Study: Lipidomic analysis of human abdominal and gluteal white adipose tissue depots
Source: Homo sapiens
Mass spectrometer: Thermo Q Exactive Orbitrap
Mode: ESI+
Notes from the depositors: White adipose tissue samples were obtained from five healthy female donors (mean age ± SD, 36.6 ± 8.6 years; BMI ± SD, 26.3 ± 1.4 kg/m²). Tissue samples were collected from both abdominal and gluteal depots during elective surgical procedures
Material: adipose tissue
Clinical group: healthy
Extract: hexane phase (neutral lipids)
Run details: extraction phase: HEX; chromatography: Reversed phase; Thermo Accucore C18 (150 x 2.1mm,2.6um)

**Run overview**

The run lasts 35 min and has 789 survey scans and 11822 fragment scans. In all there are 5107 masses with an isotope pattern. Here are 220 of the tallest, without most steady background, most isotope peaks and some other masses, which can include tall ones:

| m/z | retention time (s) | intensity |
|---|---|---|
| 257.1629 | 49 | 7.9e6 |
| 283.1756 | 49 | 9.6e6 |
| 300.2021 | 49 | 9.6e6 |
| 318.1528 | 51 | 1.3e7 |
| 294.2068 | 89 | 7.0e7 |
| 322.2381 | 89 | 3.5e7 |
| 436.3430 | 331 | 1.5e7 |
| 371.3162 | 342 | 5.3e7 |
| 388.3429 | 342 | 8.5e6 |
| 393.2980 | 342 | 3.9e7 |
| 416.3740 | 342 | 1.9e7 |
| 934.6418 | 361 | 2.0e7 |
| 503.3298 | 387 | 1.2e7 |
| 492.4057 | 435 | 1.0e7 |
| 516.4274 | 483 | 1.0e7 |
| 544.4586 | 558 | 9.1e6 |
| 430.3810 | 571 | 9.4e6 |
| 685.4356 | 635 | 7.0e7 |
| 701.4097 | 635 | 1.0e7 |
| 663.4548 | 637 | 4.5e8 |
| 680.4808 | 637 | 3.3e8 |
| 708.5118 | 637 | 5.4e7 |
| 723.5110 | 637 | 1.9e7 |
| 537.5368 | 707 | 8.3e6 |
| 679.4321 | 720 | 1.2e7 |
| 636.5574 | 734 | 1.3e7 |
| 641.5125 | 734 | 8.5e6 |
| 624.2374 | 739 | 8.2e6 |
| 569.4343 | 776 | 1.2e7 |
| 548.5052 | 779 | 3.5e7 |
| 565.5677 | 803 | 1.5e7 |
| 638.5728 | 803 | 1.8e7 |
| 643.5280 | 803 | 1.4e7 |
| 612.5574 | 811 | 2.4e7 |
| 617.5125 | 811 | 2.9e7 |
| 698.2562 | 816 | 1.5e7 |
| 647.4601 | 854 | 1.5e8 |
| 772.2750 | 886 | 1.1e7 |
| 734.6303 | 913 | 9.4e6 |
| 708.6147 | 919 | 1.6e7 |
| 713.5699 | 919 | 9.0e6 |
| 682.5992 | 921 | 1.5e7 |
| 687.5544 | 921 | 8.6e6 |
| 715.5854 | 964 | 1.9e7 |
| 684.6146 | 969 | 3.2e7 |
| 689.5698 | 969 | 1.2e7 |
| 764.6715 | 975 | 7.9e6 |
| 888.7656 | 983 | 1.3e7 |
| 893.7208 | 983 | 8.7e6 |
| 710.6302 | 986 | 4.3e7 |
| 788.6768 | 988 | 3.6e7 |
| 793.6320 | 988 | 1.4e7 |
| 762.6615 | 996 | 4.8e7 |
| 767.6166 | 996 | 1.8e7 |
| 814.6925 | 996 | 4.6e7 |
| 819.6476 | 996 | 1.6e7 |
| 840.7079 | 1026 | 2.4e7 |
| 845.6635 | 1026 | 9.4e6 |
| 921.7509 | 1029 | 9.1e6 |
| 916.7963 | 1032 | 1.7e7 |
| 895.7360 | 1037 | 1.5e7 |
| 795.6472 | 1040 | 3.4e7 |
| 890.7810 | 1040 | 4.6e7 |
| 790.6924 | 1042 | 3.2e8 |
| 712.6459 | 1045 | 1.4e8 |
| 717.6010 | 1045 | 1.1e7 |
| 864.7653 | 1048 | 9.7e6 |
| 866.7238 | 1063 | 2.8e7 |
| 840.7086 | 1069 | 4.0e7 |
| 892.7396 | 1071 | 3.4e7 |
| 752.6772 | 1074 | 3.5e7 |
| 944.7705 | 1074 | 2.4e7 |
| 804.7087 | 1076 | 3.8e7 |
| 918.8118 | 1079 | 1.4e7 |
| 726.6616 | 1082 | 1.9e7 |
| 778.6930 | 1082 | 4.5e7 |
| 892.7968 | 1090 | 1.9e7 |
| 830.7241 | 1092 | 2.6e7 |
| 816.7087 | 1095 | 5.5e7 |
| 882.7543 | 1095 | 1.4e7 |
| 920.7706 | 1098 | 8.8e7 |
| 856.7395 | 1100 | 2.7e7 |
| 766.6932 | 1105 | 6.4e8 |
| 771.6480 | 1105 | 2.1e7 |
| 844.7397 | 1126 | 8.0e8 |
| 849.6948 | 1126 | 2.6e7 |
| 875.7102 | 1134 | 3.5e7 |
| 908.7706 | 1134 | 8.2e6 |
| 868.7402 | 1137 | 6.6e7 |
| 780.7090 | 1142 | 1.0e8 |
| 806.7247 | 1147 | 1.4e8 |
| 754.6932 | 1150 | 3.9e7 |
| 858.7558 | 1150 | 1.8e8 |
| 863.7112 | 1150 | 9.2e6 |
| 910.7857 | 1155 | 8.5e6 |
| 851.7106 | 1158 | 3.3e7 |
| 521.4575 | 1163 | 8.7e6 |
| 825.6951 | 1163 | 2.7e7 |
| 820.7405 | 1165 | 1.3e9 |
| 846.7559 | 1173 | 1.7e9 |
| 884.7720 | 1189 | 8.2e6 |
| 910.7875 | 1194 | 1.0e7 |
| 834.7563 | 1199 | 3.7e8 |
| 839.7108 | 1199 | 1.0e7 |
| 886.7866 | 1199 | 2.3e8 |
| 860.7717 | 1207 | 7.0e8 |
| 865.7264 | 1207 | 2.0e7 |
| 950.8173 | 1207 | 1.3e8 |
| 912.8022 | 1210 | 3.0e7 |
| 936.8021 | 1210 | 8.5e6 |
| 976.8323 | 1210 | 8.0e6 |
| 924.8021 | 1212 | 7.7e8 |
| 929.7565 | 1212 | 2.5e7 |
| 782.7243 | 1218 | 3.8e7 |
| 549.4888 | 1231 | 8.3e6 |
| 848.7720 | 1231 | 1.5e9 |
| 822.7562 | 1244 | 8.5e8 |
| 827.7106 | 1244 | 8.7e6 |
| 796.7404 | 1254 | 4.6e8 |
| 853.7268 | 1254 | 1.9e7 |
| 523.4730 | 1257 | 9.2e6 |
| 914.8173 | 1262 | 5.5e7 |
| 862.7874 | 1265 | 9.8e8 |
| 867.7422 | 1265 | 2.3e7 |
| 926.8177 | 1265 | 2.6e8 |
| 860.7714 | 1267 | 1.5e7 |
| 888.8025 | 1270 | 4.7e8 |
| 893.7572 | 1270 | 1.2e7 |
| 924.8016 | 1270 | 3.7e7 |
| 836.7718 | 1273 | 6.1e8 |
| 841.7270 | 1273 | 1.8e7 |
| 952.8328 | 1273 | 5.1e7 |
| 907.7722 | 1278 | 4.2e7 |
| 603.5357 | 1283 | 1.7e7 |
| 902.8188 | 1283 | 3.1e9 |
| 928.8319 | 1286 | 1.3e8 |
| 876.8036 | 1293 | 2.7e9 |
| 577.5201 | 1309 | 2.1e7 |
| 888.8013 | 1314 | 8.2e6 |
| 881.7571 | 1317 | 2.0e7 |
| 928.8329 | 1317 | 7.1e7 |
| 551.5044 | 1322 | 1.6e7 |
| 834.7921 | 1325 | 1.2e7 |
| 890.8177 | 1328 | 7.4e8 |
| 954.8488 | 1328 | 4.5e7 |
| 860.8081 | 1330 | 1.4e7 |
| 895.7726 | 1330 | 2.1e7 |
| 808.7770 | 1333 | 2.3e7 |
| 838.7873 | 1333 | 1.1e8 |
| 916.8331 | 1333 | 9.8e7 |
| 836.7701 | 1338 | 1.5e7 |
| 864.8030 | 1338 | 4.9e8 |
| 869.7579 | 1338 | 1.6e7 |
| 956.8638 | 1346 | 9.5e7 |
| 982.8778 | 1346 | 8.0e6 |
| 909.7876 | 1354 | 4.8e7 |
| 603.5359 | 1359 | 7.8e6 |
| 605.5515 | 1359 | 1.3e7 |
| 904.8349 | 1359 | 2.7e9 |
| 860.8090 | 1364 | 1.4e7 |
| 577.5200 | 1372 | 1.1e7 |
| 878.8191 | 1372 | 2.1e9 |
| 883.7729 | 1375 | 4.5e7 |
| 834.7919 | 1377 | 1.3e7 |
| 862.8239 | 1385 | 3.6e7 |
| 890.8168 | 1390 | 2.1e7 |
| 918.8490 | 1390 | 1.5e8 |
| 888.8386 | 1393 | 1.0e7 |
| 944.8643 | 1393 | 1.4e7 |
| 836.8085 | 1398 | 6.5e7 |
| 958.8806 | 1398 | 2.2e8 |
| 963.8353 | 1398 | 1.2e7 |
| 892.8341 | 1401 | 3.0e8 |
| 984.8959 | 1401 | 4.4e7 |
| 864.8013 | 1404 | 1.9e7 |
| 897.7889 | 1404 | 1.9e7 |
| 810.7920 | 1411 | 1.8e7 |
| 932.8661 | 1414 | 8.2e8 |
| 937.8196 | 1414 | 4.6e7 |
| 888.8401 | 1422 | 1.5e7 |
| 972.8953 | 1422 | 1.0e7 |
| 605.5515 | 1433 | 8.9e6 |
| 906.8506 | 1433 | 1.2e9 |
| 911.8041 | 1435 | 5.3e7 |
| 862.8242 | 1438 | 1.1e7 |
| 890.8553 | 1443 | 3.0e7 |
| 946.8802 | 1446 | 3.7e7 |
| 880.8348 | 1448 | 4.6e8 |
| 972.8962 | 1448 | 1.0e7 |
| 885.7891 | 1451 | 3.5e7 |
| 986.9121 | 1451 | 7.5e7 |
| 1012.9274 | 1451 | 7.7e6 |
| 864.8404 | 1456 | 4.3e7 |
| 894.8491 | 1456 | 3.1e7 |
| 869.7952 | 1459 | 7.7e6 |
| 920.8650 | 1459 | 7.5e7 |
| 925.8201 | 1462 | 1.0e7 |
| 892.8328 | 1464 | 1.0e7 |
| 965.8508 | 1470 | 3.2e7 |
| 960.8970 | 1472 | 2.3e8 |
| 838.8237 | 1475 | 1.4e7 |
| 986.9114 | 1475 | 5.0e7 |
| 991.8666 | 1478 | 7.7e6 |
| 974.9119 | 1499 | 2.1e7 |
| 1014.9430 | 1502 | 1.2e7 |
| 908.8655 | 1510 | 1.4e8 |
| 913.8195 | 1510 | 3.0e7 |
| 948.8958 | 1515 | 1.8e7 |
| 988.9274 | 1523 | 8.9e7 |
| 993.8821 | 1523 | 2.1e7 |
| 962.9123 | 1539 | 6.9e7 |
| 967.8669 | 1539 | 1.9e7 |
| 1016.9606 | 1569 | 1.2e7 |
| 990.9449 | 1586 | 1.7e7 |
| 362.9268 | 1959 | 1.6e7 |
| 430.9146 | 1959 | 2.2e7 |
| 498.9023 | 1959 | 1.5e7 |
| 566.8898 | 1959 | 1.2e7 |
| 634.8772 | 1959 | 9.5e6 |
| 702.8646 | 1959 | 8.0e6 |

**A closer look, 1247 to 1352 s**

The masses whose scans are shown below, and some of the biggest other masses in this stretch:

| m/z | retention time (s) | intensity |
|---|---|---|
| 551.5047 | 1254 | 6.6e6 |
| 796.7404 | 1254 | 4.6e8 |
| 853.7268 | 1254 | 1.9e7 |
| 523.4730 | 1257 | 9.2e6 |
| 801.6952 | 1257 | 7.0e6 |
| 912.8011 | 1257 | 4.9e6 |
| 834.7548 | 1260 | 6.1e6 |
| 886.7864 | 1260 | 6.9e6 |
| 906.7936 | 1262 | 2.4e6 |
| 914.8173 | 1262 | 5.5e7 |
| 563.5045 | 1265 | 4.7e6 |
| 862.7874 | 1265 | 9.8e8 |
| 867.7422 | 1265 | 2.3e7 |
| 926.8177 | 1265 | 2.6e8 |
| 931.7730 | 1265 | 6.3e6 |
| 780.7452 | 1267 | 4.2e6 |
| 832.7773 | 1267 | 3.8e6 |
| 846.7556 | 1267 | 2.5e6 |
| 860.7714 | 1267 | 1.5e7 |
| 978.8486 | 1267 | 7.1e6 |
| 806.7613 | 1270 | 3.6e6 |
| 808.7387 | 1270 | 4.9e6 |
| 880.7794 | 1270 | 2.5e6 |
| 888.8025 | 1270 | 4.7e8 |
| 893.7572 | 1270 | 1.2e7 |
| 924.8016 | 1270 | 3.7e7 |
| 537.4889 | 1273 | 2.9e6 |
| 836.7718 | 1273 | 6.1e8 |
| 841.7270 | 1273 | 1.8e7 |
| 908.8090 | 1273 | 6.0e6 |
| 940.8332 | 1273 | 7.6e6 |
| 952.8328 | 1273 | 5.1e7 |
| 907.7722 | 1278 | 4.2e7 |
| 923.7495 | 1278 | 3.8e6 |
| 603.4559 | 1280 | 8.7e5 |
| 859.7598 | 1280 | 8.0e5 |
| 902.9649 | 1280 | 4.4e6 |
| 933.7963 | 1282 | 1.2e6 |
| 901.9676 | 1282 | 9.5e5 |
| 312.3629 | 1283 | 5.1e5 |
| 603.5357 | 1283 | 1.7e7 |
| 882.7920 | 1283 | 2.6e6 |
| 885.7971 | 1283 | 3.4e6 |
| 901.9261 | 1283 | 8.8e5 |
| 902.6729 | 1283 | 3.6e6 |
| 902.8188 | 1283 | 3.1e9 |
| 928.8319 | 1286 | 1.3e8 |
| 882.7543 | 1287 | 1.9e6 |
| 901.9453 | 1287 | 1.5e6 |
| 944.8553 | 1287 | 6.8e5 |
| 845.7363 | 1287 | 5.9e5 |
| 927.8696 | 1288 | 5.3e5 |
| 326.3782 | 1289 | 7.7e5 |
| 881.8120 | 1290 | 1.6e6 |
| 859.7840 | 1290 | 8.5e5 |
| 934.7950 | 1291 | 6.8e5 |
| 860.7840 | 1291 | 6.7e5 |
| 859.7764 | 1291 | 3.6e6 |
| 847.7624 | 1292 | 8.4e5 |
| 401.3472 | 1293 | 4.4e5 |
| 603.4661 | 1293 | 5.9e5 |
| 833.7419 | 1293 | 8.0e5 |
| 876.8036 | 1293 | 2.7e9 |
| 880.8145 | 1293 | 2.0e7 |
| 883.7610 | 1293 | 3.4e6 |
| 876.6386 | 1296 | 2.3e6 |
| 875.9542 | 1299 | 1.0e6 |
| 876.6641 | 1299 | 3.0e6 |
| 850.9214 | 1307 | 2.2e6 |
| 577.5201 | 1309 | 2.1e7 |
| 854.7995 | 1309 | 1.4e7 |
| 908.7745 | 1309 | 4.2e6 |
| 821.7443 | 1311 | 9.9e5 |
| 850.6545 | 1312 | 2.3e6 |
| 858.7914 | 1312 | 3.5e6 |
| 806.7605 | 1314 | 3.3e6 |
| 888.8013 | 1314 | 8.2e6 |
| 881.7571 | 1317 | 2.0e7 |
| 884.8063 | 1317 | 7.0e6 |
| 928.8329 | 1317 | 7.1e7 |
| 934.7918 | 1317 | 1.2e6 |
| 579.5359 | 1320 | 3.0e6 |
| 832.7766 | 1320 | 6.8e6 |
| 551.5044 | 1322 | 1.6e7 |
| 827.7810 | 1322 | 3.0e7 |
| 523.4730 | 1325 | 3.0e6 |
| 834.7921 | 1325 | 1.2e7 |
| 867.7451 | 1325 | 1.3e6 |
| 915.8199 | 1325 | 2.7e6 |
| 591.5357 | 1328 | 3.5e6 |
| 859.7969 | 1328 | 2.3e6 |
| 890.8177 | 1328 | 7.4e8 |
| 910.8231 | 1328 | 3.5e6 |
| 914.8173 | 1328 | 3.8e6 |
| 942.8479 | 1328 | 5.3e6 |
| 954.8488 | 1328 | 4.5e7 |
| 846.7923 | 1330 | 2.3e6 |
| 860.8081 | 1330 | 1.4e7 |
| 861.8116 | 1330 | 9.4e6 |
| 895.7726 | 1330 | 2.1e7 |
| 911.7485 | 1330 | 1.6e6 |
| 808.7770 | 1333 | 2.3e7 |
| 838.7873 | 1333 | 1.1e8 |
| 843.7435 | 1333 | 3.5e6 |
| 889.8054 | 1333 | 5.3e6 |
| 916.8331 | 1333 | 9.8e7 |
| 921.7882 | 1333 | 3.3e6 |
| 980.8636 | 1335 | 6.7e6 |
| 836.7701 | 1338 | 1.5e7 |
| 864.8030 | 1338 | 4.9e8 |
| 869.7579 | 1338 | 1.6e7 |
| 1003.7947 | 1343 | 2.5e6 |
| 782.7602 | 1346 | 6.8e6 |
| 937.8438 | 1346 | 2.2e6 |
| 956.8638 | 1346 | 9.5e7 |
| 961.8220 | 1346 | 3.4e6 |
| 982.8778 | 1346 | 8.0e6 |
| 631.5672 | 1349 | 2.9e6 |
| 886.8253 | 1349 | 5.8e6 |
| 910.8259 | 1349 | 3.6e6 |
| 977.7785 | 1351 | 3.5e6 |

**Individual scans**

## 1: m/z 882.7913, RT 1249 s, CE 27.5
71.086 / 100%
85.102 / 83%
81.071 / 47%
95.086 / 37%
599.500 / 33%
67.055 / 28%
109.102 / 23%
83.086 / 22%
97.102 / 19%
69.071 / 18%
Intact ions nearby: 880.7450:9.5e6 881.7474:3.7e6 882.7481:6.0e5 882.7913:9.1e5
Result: Ion formula probably C57H104NO5+. Estimated probability 0.67.
Annotated peaks:
- 67.055 C5H7+
- 69.071 C5H9+
- 71.086 C5H11+
- 81.071 C6H9+
- 83.086 C6H11+
- 85.102 C6H13+
- 95.086 C7H11+
- 97.102 C7H13+
- 109.102 C8H13+

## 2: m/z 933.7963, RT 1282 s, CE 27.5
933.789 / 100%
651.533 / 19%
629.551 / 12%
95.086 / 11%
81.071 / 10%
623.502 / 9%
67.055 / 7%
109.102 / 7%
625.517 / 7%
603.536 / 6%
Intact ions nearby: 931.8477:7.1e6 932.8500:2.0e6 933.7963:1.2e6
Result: Fragments with one fitting formula: 109.102 C8H13+, 95.086 C7H11+, 81.071 C6H9+, 67.055 C5H7+. No confident formula. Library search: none.

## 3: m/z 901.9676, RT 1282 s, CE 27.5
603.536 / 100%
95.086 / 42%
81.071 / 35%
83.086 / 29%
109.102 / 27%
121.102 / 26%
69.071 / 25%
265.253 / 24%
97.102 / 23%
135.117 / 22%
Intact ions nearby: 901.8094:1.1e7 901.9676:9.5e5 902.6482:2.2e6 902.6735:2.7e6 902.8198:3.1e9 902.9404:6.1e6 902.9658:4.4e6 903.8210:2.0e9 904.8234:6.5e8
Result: Fragments with one fitting formula: 109.102 C8H13+, 97.102 C7H13+, 95.086 C7H11+, 83.086 C6H11+, 81.071 C6H9+, 69.071 C5H9+. No confident formula. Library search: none. The spectrum may be mixed.

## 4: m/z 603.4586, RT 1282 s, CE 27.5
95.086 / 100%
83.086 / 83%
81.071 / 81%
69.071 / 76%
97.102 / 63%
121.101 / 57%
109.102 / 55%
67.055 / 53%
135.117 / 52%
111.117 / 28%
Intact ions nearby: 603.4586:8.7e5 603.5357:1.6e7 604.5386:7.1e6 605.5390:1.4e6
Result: Fragments with one fitting formula: 111.117 C8H15+, 109.102 C8H13+, 97.102 C7H13+, 95.086 C7H11+, 83.086 C6H11+, 81.071 C6H9+, 69.071 C5H9+, 67.055 C5H7+. Candidate ion formulas, none certain: C32H63N2O8+ 0.44; C44H59O+ 0.10. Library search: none. The spectrum may be mixed.

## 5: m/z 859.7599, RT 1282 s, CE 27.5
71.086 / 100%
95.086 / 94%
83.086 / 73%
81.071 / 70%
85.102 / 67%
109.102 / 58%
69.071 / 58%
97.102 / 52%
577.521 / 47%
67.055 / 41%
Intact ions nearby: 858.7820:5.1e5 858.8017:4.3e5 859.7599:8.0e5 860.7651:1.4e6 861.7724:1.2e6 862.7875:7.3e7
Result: Fragments with one fitting formula: 109.102 C8H13+, 97.102 C7H13+, 95.086 C7H11+, 85.102 C6H13+, 83.086 C6H11+, 81.071 C6H9+, 71.086 C5H11+, 69.071 C5H9+, 67.055 C5H7+. No confident formula. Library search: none.

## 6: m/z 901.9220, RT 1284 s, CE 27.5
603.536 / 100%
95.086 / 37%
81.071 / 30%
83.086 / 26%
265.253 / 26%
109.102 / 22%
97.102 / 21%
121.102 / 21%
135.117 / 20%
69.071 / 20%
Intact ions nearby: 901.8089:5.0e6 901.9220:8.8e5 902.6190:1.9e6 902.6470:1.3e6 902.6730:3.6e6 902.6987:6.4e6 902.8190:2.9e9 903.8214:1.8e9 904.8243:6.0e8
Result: Fragments with one fitting formula: 109.102 C8H13+, 97.102 C7H13+, 95.086 C7H11+, 83.086 C6H11+, 81.071 C6H9+, 69.071 C5H9+. No confident formula. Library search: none. The spectrum may be mixed.

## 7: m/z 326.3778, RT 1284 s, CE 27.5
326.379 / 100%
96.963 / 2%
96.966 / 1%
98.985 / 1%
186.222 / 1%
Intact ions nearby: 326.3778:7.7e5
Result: Ion formula probably C22H48N+.

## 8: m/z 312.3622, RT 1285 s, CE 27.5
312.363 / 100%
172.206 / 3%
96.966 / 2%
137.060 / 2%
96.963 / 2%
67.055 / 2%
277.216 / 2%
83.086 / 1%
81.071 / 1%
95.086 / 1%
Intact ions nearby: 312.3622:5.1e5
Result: Ion formula probably C21H46N+. A better scan would help confirm this.

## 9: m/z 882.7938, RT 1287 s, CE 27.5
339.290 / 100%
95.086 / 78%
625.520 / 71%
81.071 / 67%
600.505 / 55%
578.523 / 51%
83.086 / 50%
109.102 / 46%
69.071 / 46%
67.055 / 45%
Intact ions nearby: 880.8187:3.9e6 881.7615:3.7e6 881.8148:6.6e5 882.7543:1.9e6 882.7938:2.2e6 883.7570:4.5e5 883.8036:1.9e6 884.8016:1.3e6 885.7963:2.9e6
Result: Ion formula probably C57H104NO5+. Estimated probability 0.55.
Annotated peaks:
- 67.055 C5H7+
- 69.071 C5H9+
- 81.071 C6H9+
- 83.086 C6H11+
- 95.086 C7H11+
- 109.102 C8H13+
- 339.290 C21H39O3+

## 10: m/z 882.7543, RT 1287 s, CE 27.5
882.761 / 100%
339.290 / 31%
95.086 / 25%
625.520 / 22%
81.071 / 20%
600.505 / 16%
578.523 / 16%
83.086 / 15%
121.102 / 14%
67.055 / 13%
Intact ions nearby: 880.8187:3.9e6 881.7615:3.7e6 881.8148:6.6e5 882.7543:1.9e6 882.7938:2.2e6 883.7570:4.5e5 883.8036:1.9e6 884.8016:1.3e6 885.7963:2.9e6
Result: Ion formula probably C54H101NNaO6+. Another ion of the same compound would help confirm this. Estimated probability 0.71. The spectrum may be mixed.
Annotated peaks:
- 67.055 C5H7+
- 81.071 C6H9+
- 83.086 C6H11+
- 95.086 C7H11+
- 625.520 C39H70NaO4+
- 882.761 C54H101NNaO6+ precursor

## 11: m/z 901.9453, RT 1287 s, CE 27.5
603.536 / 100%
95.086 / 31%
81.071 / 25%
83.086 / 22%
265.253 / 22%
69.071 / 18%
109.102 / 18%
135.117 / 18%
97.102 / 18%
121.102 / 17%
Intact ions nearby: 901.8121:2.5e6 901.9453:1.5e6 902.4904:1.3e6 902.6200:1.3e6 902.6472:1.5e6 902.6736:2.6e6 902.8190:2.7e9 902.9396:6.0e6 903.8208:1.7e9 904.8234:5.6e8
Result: Fragments with one fitting formula: 109.102 C8H13+, 97.102 C7H13+, 95.086 C7H11+, 83.086 C6H11+, 81.071 C6H9+, 69.071 C5H9+. No confident formula. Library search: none. The spectrum may be mixed.

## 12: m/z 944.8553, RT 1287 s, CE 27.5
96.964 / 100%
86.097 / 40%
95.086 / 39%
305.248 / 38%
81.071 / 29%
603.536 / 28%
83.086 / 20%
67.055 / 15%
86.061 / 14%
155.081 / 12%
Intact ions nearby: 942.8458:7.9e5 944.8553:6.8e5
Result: Ion formula probably C60H112NO6+. What was isolated is the M+2 isotope of that ion. Estimated probability 0.57.

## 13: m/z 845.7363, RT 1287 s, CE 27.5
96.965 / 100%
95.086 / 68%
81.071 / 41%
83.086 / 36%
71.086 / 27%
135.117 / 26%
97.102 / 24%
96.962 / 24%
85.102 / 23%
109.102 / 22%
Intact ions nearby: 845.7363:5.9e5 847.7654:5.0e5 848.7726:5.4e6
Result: Fragments with one fitting formula: 109.102 C8H13+, 97.102 C7H13+, 95.086 C7H11+, 85.102 C6H13+, 83.086 C6H11+, 81.071 C6H9+, 71.086 C5H11+. No confident formula. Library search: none.

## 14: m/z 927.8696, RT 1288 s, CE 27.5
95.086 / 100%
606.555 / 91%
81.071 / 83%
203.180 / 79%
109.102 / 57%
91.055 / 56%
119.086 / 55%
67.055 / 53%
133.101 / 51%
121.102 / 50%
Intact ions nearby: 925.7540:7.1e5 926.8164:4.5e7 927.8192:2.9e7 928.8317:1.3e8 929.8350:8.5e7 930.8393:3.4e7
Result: Fragments with one fitting formula: 133.101 C10H13+, 119.086 C9H11+, 109.102 C8H13+, 95.086 C7H11+, 91.055 C7H7+, 81.071 C6H9+, 67.055 C5H7+. Often a marker: 91.055 (benzyl or tropylium); isomers are possible. No confident formula. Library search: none. The spectrum may be mixed.

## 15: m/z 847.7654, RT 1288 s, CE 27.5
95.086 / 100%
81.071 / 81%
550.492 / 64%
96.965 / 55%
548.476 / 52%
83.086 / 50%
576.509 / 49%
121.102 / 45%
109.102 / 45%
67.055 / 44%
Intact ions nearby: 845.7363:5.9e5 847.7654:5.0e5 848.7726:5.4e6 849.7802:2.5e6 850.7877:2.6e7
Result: Fragments with one fitting formula: 109.102 C8H13+, 95.086 C7H11+, 83.086 C6H11+, 81.071 C6H9+, 67.055 C5H7+. No confident formula. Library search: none.

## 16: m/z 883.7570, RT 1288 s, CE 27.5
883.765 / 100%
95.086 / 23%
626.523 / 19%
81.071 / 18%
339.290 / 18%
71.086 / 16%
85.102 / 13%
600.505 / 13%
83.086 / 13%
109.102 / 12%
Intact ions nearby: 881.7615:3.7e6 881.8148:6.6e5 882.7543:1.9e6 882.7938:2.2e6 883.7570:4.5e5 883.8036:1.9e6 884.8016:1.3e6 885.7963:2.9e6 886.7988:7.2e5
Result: Fragments with one fitting formula: 109.102 C8H13+, 95.086 C7H11+, 85.102 C6H13+, 83.086 C6H11+, 81.071 C6H9+, 71.086 C5H11+. No confident formula. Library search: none. The spectrum may be mixed.

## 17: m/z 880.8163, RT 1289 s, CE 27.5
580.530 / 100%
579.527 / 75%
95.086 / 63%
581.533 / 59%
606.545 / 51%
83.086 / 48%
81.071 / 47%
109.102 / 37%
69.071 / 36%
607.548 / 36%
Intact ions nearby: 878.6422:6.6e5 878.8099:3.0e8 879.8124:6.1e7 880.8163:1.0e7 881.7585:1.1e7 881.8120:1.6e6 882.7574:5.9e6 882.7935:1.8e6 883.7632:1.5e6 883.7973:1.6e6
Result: Fragments with one fitting formula: 109.102 C8H13+, 95.086 C7H11+, 83.086 C6H11+, 81.071 C6H9+, 69.071 C5H9+. No confident formula. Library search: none.

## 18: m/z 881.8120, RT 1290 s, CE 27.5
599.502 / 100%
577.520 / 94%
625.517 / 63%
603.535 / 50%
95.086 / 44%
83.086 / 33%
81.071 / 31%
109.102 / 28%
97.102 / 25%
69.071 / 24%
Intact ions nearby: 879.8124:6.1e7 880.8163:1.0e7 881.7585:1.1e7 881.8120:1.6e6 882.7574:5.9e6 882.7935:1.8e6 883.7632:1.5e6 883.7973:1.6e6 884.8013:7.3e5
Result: Fragments with one fitting formula: 109.102 C8H13+, 97.102 C7H13+, 95.086 C7H11+, 83.086 C6H11+, 81.071 C6H9+, 69.071 C5H9+. No confident formula. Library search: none. The spectrum may be mixed.

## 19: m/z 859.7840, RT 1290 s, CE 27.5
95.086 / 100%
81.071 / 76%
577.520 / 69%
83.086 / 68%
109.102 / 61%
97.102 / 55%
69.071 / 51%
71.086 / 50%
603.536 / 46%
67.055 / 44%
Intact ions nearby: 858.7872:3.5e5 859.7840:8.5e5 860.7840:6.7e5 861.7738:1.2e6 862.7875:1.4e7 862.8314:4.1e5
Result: Fragments with one fitting formula: 109.102 C8H13+, 97.102 C7H13+, 95.086 C7H11+, 83.086 C6H11+, 81.071 C6H9+, 71.086 C5H11+, 69.071 C5H9+, 67.055 C5H7+. No confident formula. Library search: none.

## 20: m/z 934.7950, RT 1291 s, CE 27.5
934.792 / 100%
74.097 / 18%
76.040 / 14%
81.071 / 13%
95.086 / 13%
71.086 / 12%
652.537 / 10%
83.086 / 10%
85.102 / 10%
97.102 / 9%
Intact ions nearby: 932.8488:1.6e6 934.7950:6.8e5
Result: Fragments with one fitting formula: 97.102 C7H13+, 95.086 C7H11+, 85.102 C6H13+, 83.086 C6H11+, 81.071 C6H9+, 76.040 C2H6NO2+, 74.097 C4H12N+, 71.086 C5H11+. No confident formula. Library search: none.

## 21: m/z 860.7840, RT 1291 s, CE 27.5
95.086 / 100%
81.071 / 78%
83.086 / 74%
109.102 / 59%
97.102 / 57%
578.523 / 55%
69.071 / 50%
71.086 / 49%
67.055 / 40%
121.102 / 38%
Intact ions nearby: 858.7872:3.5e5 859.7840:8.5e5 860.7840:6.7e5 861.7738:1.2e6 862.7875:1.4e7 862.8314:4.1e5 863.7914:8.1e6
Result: Fragments with one fitting formula: 109.102 C8H13+, 97.102 C7H13+, 95.086 C7H11+, 83.086 C6H11+, 81.071 C6H9+, 71.086 C5H11+, 69.071 C5H9+, 67.055 C5H7+. No confident formula. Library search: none.

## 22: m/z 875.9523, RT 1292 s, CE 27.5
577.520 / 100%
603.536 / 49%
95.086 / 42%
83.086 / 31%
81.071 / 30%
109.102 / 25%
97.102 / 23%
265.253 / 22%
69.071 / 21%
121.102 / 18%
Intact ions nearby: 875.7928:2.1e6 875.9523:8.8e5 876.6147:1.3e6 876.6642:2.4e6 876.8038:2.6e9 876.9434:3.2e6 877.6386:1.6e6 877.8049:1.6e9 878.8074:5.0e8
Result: Fragments with one fitting formula: 109.102 C8H13+, 97.102 C7H13+, 95.086 C7H11+, 83.086 C6H11+, 81.071 C6H9+, 69.071 C5H9+. No confident formula. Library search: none. The spectrum may be mixed.

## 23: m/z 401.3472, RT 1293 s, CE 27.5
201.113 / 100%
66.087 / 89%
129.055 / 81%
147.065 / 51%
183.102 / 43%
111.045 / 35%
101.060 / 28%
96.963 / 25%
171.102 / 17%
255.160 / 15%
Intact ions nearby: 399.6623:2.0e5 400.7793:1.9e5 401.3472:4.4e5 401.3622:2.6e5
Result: Fragments with one fitting formula: 129.055 C6H9O3+, 111.045 C6H7O2+, 101.060 C5H9O2+. No confident formula. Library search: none.

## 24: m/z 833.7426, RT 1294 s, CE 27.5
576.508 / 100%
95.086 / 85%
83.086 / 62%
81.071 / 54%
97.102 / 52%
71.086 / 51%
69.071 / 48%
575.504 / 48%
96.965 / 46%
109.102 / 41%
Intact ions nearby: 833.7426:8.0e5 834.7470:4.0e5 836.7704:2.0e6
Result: Fragments with one fitting formula: 109.102 C8H13+, 97.102 C7H13+, 95.086 C7H11+, 83.086 C6H11+, 81.071 C6H9+, 71.086 C5H11+, 69.071 C5H9+. No confident formula. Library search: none.

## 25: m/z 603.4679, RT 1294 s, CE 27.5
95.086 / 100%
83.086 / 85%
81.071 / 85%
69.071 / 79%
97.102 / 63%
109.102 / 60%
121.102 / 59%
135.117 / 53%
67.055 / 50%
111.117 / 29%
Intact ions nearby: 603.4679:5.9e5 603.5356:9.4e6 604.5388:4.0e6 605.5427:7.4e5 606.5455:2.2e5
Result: Fragments with one fitting formula: 111.117 C8H15+, 109.102 C8H13+, 97.102 C7H13+, 95.086 C7H11+, 83.086 C6H11+, 81.071 C6H9+, 69.071 C5H9+, 67.055 C5H7+. Candidate ion formulas, none certain: C43H59N2+ 0.27. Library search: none. The spectrum may be mixed.

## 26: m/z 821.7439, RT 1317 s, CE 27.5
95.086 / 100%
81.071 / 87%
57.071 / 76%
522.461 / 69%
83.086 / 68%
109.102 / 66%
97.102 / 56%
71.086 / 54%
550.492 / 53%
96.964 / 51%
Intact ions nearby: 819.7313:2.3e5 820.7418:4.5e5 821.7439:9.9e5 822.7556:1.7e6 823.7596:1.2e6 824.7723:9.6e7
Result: Ion formula probably C51H98NO6+.

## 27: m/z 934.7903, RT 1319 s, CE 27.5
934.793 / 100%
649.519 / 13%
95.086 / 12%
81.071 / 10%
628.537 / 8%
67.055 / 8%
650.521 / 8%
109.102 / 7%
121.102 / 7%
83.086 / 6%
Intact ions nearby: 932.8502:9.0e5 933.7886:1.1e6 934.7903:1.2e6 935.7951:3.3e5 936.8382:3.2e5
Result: Ion formula probably C59H106NaO6+.

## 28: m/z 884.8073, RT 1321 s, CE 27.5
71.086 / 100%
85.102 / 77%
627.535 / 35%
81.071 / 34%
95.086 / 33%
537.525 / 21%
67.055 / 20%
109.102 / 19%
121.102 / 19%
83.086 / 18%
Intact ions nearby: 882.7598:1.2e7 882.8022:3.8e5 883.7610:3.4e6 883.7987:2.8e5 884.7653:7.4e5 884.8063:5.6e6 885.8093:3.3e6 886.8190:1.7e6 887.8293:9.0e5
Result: Ion formula probably C57H106NO5+.
Annotated peaks:
- 67.055 C5H7+
- 71.086 C5H11+
- 81.071 C6H9+
- 83.086 C6H11+
- 85.102 C6H13+
- 95.086 C7H11+
- 109.102 C8H13+
- 537.525 C35H69O3+

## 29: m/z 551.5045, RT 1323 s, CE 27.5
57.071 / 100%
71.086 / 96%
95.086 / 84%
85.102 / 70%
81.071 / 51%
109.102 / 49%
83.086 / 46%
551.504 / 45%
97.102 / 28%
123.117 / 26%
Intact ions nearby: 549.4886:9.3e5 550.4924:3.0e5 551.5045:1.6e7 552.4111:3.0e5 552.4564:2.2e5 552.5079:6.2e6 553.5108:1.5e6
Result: Ion formula probably C35H67O4+.
Annotated peaks:
- 57.071 C4H9+
- 71.086 C5H11+
- 81.071 C6H9+
- 83.086 C6H11+
- 85.102 C6H13+
- 95.086 C7H11+
- 97.102 C7H13+
- 109.102 C8H13+
- 551.504 C35H67O4+ precursor

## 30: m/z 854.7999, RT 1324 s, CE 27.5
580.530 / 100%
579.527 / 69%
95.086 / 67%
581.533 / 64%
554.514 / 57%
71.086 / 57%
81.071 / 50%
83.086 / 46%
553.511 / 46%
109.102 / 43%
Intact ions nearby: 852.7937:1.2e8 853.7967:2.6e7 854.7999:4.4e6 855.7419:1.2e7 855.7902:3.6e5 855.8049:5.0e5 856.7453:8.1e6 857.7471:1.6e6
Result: Fragments with one fitting formula: 109.102 C8H13+, 95.086 C7H11+, 83.086 C6H11+, 81.071 C6H9+, 71.086 C5H11+. No confident formula. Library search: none.

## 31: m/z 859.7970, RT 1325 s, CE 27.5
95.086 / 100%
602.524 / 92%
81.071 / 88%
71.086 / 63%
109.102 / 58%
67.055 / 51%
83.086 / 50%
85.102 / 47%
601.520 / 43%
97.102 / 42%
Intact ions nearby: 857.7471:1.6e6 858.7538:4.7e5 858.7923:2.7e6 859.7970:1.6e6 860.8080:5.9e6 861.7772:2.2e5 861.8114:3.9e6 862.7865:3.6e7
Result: Ion formula probably C55H104NO5+.

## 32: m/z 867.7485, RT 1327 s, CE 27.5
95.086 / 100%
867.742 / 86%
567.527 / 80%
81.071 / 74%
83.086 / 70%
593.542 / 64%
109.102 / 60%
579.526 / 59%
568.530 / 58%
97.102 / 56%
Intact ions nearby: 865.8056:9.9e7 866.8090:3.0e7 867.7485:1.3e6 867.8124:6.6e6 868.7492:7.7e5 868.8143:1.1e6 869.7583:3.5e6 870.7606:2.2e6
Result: Fragments with one fitting formula: 109.102 C8H13+, 97.102 C7H13+, 95.086 C7H11+, 83.086 C6H11+, 81.071 C6H9+. No confident formula. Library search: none. The spectrum may be mixed.

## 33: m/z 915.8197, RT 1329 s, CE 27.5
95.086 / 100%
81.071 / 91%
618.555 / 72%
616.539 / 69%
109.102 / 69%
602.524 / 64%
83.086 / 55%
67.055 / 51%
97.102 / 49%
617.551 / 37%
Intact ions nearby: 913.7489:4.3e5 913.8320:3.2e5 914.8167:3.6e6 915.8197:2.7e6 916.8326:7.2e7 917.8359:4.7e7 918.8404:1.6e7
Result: Ion formula probably C58H108NO6+.

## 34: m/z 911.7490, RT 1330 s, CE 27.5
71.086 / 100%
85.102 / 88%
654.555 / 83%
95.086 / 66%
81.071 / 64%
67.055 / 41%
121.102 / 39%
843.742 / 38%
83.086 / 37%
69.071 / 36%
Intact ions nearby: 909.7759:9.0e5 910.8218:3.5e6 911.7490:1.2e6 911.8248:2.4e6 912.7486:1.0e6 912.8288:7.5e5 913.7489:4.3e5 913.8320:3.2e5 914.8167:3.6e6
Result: Ion formula probably C56H104KO6+. The spectrum may be mixed.
Annotated peaks:
- 67.055 C5H7+
- 69.071 C5H9+
- 71.086 C5H11+
- 81.071 C6H9+
- 83.086 C6H11+
- 85.102 C6H13+
- 95.086 C7H11+

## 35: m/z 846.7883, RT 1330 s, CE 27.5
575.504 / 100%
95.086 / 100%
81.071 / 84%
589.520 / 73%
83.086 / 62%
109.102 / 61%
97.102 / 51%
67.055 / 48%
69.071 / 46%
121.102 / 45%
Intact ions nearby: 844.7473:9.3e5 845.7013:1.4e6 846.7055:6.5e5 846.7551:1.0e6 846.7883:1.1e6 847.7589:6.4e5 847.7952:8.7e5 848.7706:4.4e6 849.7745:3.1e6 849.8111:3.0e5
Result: Fragments with one fitting formula: 109.102 C8H13+, 97.102 C7H13+, 95.086 C7H11+, 83.086 C6H11+, 81.071 C6H9+, 69.071 C5H9+, 67.055 C5H7+. No confident formula. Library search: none. The spectrum may be mixed.

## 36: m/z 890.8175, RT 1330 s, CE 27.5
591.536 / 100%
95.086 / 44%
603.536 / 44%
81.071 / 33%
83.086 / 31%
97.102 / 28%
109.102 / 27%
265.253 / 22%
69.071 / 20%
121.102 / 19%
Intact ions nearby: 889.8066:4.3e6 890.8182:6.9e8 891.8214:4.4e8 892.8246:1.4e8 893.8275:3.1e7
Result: Comes out with scan 34, and the two masses fit one molecule, C56H104O6, as [M+K]+ there and [M+NH4]+ here. Lipid: TG 53:2 (C56H104O6, [M+NH4]+).
Annotated peaks:
- 69.071 C5H9+
- 81.071 C6H9+
- 83.086 C6H11+
- 95.086 C7H11+
- 97.102 C7H13+
- 109.102 C8H13+
- 265.253 C18H33O+
- 591.536 C38H71O4+
- 603.536 C39H71O4+

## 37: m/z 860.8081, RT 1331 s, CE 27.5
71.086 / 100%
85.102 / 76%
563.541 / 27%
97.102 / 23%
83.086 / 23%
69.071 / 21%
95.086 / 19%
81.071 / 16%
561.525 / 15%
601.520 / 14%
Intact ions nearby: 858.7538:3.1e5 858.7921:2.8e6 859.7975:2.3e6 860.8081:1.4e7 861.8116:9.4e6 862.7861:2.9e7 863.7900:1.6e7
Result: Ion C55H106NO5+, likely [M+NH4]+ of C55H102O5; structure open. Estimated probability 0.81. Class: Glycerolipids.
Annotated peaks:
- 69.071 C5H9+
- 71.086 C5H11+
- 81.071 C6H9+
- 83.086 C6H11+
- 85.102 C6H13+
- 95.086 C7H11+
- 97.102 C7H13+
- 561.525 C37H69O3+
- 563.541 C37H71O3+

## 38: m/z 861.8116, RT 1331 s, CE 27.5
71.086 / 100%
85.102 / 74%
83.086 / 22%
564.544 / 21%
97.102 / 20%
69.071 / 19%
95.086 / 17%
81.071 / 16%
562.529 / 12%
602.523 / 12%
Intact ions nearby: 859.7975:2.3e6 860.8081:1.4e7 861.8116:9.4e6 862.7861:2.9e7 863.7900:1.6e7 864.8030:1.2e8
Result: Ion formula probably C55H106NO5+.

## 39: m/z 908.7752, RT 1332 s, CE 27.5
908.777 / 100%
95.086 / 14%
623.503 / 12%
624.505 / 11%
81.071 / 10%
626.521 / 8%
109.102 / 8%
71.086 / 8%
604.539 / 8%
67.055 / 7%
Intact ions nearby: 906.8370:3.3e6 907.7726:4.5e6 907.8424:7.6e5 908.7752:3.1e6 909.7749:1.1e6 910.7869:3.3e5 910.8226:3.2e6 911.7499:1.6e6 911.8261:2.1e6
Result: Ion formula probably C57H104NaO6+.

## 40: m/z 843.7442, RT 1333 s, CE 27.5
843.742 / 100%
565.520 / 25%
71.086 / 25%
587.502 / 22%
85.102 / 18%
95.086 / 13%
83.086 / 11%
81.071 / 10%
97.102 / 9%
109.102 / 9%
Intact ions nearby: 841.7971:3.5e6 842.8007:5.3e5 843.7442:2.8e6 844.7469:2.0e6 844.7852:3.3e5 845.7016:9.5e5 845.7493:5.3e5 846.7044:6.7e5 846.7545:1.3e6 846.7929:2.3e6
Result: Ion formula probably C52H100NaO6+.
Annotated peaks:
- 71.086 C5H11+
- 81.071 C6H9+
- 83.086 C6H11+
- 85.102 C6H13+
- 95.086 C7H11+
- 97.102 C7H13+
- 109.102 C8H13+
- 587.502 C36H68NaO4+
- 843.742 C52H100NaO6+ precursor

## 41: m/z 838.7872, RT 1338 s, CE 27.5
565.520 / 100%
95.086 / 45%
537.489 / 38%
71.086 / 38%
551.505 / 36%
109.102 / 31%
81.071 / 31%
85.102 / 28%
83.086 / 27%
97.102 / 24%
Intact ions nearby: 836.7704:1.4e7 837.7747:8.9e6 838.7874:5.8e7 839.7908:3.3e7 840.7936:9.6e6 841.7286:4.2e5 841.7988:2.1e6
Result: triacylglycerol; TG 49:0; C52H100O6; [M+NH4]+.
Annotated peaks:
- 71.086 C5H11+
- 81.071 C6H9+
- 83.086 C6H11+
- 85.102 C6H13+
- 95.086 C7H11+
- 97.102 C7H13+
- 109.102 C8H13+
- 537.489 C34H65O4+
- 551.505 C35H67O4+
- 565.520 C36H69O4+

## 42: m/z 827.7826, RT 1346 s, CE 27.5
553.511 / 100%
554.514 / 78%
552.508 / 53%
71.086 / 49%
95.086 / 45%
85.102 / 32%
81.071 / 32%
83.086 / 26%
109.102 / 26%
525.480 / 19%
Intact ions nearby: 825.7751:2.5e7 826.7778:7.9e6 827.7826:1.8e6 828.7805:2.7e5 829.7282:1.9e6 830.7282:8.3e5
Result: Fragments with one fitting formula: 109.102 C8H13+, 95.086 C7H11+, 85.102 C6H13+, 83.086 C6H11+, 81.071 C6H9+, 71.086 C5H11+. No confident formula. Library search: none.

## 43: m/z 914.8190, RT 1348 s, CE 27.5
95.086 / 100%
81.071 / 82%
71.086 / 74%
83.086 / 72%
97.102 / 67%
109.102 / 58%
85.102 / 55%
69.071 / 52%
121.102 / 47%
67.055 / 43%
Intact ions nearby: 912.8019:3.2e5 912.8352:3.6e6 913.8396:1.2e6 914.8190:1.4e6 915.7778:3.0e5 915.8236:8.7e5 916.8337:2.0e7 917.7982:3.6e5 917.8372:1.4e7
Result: Ion formula probably C58H108NO6+. Estimated probability 0.80.
Annotated peaks:
- 67.055 C5H7+
- 69.071 C5H9+
- 71.086 C5H11+
- 81.071 C6H9+
- 83.086 C6H11+
- 85.102 C6H13+
- 95.086 C7H11+
- 97.102 C7H13+
- 109.102 C8H13+

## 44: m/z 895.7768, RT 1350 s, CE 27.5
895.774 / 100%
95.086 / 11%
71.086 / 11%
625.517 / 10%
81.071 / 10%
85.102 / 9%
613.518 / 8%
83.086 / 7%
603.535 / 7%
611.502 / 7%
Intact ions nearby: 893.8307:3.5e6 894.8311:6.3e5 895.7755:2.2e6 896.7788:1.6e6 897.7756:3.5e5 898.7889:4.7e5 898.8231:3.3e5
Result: This mass peaks at the same time as that of scan 36, and the two masses fit one molecule, C56H104O6, as [M+NH4]+ there and [M+Na]+ here. That would make the ion C56H104NaO6+.
Annotated peaks:
- 71.086 C5H11+
- 81.071 C6H9+
- 83.086 C6H11+
- 85.102 C6H13+
- 95.086 C7H11+
- 603.535 C37H72NaO4+
- 611.502 C38H68NaO4+
- 613.518 C38H70NaO4+
- 895.774 C56H104NaO6+ precursor

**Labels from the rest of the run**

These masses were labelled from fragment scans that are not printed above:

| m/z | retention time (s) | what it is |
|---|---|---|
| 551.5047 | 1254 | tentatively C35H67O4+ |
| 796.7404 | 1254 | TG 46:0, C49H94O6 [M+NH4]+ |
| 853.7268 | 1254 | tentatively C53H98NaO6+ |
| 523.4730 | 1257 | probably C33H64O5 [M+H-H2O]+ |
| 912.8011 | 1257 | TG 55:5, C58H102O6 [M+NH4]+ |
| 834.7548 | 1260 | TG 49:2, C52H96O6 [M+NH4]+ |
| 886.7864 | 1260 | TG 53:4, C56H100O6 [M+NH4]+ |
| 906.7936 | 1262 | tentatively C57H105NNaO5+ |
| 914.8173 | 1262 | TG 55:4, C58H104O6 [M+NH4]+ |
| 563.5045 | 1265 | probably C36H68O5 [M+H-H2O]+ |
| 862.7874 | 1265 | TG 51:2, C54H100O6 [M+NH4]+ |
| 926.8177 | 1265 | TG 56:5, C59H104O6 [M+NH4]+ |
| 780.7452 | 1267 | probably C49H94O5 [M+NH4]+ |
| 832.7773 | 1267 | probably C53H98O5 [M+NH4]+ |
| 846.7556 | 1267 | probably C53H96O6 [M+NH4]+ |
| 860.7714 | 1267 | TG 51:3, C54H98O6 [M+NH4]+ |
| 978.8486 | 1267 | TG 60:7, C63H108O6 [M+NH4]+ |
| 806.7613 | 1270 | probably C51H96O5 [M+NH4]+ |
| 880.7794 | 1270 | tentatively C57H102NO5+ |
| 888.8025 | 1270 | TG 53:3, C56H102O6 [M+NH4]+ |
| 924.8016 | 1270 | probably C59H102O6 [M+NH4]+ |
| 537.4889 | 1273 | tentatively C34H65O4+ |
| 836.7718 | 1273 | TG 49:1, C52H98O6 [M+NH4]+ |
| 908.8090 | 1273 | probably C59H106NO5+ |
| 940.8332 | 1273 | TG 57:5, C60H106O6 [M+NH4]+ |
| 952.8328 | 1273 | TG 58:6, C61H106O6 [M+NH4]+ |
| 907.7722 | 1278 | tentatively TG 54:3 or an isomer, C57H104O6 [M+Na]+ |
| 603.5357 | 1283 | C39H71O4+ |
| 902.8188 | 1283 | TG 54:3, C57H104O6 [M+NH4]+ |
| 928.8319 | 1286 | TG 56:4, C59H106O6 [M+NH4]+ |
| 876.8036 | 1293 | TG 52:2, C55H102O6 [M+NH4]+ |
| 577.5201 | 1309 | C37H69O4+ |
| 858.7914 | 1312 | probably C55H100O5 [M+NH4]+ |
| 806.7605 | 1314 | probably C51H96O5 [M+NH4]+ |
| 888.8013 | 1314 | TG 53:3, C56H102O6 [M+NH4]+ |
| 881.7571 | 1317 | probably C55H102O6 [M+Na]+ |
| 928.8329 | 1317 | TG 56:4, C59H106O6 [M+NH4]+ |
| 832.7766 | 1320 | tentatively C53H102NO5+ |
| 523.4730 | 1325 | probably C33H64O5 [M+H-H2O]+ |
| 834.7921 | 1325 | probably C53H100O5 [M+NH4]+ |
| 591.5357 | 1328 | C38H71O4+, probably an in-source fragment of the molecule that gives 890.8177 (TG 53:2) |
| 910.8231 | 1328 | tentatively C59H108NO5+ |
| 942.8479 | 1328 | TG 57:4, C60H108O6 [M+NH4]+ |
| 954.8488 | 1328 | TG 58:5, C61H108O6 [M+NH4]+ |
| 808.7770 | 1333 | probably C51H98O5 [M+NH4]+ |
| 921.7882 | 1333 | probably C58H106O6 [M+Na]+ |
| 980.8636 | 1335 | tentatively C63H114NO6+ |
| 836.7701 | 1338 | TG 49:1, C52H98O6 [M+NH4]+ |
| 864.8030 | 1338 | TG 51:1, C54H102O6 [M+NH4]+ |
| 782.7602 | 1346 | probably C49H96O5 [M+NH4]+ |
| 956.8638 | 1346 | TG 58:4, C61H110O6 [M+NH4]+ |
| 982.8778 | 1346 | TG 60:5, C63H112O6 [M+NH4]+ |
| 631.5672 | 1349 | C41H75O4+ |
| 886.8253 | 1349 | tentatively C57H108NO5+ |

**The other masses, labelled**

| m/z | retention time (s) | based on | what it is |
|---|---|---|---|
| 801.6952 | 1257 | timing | probably [M+Na]+ of the molecule that gives 796.7404 (TG 46:0) |
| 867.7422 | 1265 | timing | probably [M+Na]+ of the molecule that gives 862.7874 (TG 51:2) |
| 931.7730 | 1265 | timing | probably [M+Na]+ of the molecule that gives 926.8177 (TG 56:5) |
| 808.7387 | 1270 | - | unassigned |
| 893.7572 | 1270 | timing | probably [M+Na]+ of the molecule that gives 888.8025 (TG 53:3) |
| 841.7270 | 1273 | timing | probably [M+Na]+ of the molecule that gives 836.7718 (TG 49:1) |
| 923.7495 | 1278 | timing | probably [M+K]+ of the molecule that gives 907.7722 (tentatively TG 54:3 or an isomer) |
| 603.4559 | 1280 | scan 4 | unassigned |
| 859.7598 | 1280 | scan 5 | unassigned |
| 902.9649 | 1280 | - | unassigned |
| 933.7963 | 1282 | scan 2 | unassigned |
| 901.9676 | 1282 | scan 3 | unassigned |
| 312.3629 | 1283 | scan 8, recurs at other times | tentatively C21H46N+ (perhaps background, or a peak's tail) |
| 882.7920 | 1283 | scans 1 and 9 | tentatively C57H104NO5+ |
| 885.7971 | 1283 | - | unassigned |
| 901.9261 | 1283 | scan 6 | unassigned |
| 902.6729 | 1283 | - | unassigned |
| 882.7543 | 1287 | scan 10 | tentatively C54H101NNaO6+ (the spectrum may be mixed) |
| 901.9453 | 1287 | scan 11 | unassigned |
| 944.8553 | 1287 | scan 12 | perhaps an isotope peak of C60H112NO6+ |
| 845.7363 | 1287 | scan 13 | unassigned |
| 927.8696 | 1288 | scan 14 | unassigned |
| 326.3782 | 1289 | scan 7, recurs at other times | tentatively C22H48N+ (perhaps background, or a peak's tail) |
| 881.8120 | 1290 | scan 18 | unassigned |
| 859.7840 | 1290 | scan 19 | unassigned |
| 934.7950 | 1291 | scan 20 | unassigned |
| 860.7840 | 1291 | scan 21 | unassigned |
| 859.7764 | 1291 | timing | probably [M+H]+ of the molecule that gives 876.8036 (TG 52:2) |
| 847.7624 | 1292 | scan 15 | unassigned |
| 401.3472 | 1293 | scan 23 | unassigned |
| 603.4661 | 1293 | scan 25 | unassigned |
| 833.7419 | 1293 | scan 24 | unassigned |
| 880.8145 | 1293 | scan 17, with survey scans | probably an isotope peak of 876.8036 |
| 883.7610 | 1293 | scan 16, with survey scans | probably an isotope peak of 882.7590 |
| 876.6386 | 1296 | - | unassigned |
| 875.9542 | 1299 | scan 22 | unassigned |
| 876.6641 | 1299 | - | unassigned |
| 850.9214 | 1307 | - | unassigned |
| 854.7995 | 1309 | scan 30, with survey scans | probably an isotope peak of 850.7878 |
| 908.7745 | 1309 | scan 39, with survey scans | probably an isotope peak of 907.7725 |
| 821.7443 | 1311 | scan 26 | perhaps an isotope peak of C51H98NO6+ |
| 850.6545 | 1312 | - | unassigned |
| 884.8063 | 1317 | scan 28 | tentatively C57H106NO5+ |
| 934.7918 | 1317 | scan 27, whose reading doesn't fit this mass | unassigned |
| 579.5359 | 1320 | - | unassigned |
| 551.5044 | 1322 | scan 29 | tentatively C35H67O4+ |
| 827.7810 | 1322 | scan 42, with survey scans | probably an isotope peak of 824.7719 |
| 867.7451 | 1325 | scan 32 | unassigned |
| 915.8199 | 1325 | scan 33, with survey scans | probably an isotope peak of 914.8173 |
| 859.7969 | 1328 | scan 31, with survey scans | probably an isotope peak of 858.7914 |
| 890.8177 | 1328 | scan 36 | TG 53:2, C56H104O6 [M+NH4]+ |
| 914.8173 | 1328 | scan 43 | tentatively C58H108NO6+ |
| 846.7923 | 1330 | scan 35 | unassigned |
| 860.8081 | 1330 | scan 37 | probably C55H102O5 [M+NH4]+ |
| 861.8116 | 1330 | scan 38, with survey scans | probably an isotope peak of 860.8081 |
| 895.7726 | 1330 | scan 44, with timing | probably [M+Na]+ of the molecule that gives 890.8177 (TG 53:2) |
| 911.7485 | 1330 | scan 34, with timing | probably [M+K]+ of the molecule that gives 890.8177 (TG 53:2) |
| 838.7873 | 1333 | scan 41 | TG 49:0, C52H100O6 [M+NH4]+ |
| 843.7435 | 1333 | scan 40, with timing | probably [M+Na]+ of the molecule that gives 838.7873 (TG 49:0) |
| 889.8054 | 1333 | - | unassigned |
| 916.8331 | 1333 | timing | probably [M+NH4]+ of the molecule that gives 921.7882 (C58H106O6) |
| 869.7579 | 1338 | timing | probably [M+Na]+ of the molecule that gives 864.8030 (TG 51:1) |
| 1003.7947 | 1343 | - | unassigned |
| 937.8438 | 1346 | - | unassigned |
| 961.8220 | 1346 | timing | probably [M+Na]+ of the molecule that gives 956.8638 (TG 58:4) |
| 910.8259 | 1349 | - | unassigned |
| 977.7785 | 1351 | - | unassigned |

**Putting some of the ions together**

- At 1254 s, 2 masses probably come from one molecule, TG 46:0 (C49H94O6): 796.7404 [M+NH4]+ and 801.6952 [M+Na]+.
- At 1265 s, 2 masses probably come from one molecule, TG 51:2 (C54H100O6): 862.7874 [M+NH4]+ and 867.7422 [M+Na]+.
- At 1265 s, 2 masses probably come from one molecule, TG 56:5 (C59H104O6): 926.8177 [M+NH4]+ and 931.7730 [M+Na]+.
- At 1270 s, 2 masses probably come from one molecule, TG 53:3 (C56H102O6): 888.8025 [M+NH4]+ and 893.7572 [M+Na]+.
- At 1273 s, 2 masses probably come from one molecule, TG 49:1 (C52H98O6): 836.7718 [M+NH4]+ and 841.7270 [M+Na]+.
- At 1278 s, 2 masses probably come from one molecule, tentatively TG 54:3 or an isomer (C57H104O6): 907.7722 [M+Na]+ and 923.7495 [M+K]+.
- At 1293 s, 2 masses probably come from one molecule, TG 52:2 (C55H102O6): 876.8036 [M+NH4]+ and 859.7764 [M+H]+.
- At 1328 s, 4 masses probably come from one molecule, TG 53:2 (C56H104O6): 890.8177 [M+NH4]+, 895.7726 [M+Na]+, 911.7485 [M+K]+ and 591.5357 fragment.
- At 1333 s, 2 masses probably come from one molecule, TG 49:0 (C52H100O6): 838.7873 [M+NH4]+ and 843.7435 [M+Na]+.
- At 1333 s, 2 masses probably come from one molecule, C58H106O6: 921.7882 [M+Na]+ and 916.8331 [M+NH4]+.
- At 1338 s, 2 masses probably come from one molecule, TG 51:1 (C54H102O6): 864.8030 [M+NH4]+ and 869.7579 [M+Na]+.
- At 1346 s, 2 masses probably come from one molecule, TG 58:4 (C61H110O6): 956.8638 [M+NH4]+ and 961.8220 [M+Na]+.